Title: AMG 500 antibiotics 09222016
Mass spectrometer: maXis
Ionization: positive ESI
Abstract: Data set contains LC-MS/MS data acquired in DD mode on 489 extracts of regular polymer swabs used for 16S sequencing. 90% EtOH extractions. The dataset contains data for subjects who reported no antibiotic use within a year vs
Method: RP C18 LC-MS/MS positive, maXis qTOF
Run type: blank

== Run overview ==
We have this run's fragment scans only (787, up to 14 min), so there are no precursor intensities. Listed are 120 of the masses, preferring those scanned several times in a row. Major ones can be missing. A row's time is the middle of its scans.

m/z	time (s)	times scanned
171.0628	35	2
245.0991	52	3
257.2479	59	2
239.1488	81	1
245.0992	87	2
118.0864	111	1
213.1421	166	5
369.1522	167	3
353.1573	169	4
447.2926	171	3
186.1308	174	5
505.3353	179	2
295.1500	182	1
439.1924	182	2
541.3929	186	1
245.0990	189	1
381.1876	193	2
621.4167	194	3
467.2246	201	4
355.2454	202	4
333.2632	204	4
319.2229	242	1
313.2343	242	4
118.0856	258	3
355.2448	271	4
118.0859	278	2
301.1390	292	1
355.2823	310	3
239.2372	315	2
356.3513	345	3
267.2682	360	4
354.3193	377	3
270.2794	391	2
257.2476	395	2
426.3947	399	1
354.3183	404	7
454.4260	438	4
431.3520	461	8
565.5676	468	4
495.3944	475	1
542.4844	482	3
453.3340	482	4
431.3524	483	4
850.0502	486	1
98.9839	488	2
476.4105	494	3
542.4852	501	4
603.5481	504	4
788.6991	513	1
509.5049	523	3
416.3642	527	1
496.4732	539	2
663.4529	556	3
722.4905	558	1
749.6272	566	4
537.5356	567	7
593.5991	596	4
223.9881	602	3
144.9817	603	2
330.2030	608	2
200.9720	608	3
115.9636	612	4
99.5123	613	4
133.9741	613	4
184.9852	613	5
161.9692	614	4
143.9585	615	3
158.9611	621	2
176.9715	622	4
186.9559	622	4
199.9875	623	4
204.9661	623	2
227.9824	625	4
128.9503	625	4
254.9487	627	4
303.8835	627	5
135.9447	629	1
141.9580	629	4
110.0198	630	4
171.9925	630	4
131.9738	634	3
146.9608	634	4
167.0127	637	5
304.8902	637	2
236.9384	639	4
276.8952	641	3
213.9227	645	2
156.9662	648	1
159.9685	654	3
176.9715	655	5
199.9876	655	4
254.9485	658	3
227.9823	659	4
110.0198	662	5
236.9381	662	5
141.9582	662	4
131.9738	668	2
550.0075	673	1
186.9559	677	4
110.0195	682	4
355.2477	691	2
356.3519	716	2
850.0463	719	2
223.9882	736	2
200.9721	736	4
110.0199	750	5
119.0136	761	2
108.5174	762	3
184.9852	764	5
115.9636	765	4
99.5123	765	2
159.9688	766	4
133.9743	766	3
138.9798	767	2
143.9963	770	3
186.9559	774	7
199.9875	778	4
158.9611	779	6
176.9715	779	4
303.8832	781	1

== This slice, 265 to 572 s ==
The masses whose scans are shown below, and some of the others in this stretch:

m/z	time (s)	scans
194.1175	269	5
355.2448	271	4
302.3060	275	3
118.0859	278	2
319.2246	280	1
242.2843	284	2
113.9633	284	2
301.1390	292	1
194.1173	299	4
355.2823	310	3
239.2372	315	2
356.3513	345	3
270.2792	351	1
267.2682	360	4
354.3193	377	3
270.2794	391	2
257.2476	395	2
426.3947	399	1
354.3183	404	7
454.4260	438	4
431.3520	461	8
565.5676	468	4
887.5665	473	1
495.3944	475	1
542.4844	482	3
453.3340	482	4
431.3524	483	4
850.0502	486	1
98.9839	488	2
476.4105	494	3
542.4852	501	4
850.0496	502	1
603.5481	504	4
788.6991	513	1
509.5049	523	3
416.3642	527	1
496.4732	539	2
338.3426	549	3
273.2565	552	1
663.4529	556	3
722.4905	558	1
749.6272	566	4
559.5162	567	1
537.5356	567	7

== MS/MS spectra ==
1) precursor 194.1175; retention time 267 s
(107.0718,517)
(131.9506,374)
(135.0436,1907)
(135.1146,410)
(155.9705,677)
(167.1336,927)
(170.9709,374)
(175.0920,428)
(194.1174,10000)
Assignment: Likely formula C11H15NO2 ([M+H]+, ion C11H16NO2+).

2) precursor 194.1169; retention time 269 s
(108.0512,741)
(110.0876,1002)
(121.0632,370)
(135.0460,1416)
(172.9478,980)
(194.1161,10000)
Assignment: Composition C11H16NO2+; not identified further. A better scan would help confirm this.

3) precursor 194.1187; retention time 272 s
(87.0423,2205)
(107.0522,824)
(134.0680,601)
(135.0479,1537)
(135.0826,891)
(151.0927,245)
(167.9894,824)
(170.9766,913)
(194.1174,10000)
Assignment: Tentative composition C11H16NO2+. A better scan would help confirm this.

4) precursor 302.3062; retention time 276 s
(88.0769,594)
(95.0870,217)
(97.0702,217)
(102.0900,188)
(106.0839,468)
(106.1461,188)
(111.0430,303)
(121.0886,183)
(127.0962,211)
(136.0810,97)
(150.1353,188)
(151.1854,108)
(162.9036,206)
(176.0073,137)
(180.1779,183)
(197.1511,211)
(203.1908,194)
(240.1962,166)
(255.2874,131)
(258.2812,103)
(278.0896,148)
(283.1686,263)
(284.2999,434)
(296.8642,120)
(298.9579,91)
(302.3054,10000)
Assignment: Tentative composition C18H40NO2+.

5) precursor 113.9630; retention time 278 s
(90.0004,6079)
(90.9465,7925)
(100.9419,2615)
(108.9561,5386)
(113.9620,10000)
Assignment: Reads as inorganic or metal-containing ion. Confidence 0.80.

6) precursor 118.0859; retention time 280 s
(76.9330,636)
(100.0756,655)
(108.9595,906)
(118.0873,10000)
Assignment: Tentative composition C5H12NO2+.

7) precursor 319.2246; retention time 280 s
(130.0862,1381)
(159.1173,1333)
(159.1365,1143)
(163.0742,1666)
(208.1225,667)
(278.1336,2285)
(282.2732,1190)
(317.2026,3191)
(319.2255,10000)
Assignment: Composition C18H32NaO3+; not identified further. Another ion of the same compound would help confirm this.

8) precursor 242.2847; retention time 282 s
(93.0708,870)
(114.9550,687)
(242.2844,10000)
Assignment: Composition C16H36N+; not identified further. A better scan would help confirm this.

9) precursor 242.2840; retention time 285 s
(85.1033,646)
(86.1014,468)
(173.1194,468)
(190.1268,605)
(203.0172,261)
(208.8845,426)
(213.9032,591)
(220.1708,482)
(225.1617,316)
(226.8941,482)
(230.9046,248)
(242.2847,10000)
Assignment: Tentative composition C16H36N+.

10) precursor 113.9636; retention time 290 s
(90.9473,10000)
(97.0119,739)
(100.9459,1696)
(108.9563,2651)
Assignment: Reads as inorganic or metal-containing ion. A better scan would help confirm this. Confidence 0.66.

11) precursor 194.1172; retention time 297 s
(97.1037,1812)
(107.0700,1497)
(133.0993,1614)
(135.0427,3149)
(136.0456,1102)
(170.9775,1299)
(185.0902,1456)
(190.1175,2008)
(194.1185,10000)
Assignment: Tentative composition C11H16NO2+. A better scan would help confirm this.

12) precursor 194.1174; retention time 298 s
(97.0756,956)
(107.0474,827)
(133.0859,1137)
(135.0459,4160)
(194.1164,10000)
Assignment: Tentative composition C11H16NO2+.

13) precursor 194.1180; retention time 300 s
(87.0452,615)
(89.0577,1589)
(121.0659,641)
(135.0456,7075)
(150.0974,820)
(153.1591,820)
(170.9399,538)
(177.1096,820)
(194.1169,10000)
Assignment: Tentative composition C11H16NO2+. A better scan would help confirm this.

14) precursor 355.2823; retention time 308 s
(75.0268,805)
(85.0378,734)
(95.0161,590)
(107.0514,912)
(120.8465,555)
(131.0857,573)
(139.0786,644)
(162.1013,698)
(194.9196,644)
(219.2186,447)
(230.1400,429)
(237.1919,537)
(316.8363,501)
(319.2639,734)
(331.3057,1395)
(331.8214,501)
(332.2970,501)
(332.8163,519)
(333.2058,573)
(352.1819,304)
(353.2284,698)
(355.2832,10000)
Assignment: Tentative composition C21H39O4+. A better scan would help confirm this.

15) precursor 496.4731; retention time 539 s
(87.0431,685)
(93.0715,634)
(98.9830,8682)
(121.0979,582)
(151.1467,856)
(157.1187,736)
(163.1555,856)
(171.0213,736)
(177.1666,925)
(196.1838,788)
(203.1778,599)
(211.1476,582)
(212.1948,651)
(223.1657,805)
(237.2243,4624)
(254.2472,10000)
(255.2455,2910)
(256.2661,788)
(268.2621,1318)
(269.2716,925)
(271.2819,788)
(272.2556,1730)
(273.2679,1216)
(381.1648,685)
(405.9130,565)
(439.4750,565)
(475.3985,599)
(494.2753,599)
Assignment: Tentative composition C31H62NO3+. Some main peaks are unassigned, so the spectrum may be mixed.

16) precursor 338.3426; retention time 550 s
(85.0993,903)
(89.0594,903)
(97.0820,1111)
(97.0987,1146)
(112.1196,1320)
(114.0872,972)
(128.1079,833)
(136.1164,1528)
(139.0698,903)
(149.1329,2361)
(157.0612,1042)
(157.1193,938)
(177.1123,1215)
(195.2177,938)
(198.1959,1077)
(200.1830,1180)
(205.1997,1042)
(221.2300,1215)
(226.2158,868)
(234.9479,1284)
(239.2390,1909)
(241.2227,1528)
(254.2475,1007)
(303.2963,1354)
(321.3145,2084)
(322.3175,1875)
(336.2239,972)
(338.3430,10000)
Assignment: Tentative composition C22H44NO+.

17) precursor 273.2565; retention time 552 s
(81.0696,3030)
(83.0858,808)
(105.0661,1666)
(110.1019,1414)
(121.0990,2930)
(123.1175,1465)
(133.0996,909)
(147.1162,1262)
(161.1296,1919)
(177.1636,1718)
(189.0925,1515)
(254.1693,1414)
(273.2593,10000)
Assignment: Tentative composition C20H33+. Possibly formed in the source.

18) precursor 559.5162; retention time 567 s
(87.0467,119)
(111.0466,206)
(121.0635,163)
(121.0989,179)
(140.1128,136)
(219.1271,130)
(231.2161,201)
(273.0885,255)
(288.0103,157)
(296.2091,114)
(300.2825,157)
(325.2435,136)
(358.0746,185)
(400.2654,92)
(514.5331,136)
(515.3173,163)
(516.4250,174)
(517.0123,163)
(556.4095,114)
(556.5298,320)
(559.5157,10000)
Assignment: Composition C34H68N2NaO2+; not identified further. Another ion of the same compound would help confirm this.

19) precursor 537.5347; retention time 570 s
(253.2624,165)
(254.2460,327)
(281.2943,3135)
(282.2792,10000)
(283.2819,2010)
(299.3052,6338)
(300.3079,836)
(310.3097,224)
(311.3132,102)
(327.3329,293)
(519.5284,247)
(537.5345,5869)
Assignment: Tentatively N-[2-(hexadecanoylamino)ethyl]hexadecanamide, CCCCCCCCCCCCCCCC(=O)NCCNC(=O)CCCCCCCCCCCCCCC or a related isomer (C34H68N2O2, [M+H]+). Confidence 0.68. Class: Fatty Acyls.
Annotated peaks: m/z 281.2943 C18H37N2+; m/z 282.2792 C18H36NO+; m/z 299.3052 C18H39N2O+; m/z 537.5345 precursor

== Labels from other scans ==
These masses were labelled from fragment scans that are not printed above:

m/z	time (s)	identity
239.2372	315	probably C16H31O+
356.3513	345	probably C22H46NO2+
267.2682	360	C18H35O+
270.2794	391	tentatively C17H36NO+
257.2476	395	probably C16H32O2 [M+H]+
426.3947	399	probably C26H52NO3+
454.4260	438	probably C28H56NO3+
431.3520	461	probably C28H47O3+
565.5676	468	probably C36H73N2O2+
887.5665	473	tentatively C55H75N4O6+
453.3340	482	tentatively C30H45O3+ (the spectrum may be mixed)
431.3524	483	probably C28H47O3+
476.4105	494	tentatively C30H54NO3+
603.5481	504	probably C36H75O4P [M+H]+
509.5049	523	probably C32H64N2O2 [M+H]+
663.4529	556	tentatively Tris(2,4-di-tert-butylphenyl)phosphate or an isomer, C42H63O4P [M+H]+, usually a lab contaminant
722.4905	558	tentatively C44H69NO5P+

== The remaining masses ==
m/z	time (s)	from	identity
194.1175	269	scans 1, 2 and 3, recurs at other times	probably C11H15NO2 [M+H]+ (perhaps background, or a peak's tail)
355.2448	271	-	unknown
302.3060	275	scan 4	tentatively C18H40NO2+
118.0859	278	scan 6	tentatively C5H12NO2+
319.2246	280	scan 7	probably C18H32NaO3+
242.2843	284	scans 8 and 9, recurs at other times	probably C16H36N+ (perhaps background, or a peak's tail)
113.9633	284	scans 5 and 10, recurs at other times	probably an inorganic or metal-containing ion (perhaps background, or a peak's tail)
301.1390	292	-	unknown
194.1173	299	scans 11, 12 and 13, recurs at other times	tentatively C11H16NO2+ (perhaps background, or a peak's tail)
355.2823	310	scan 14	tentatively C21H39O4+
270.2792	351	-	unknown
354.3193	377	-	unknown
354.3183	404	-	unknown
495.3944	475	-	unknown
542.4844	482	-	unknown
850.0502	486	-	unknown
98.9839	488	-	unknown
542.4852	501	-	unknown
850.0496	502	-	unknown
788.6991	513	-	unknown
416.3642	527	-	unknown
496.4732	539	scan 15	tentatively C31H62NO3+ (the spectrum may be mixed)
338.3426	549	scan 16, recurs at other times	tentatively C22H44NO+ (perhaps background, or a peak's tail)
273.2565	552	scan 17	tentatively C20H33+
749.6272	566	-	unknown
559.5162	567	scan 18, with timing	probably [M+Na]+ of the molecule that gives 537.5356 (tentatively N-[2-(hexadecanoylamino)ethyl]hexadecanamide or an isomer), usually a lab contaminant
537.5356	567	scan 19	tentatively N-[2-(hexadecanoylamino)ethyl]hexadecanamide or an isomer, C34H68N2O2 [M+H]+, usually a lab contaminant

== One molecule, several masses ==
- At 567 s, 2 masses probably come from one molecule, tentatively N-[2-(hexadecanoylamino)ethyl]hexadecanamide or an isomer (C34H68N2O2), usually a lab contaminant: 537.5356 [M+H]+ and 559.5162 [M+Na]+.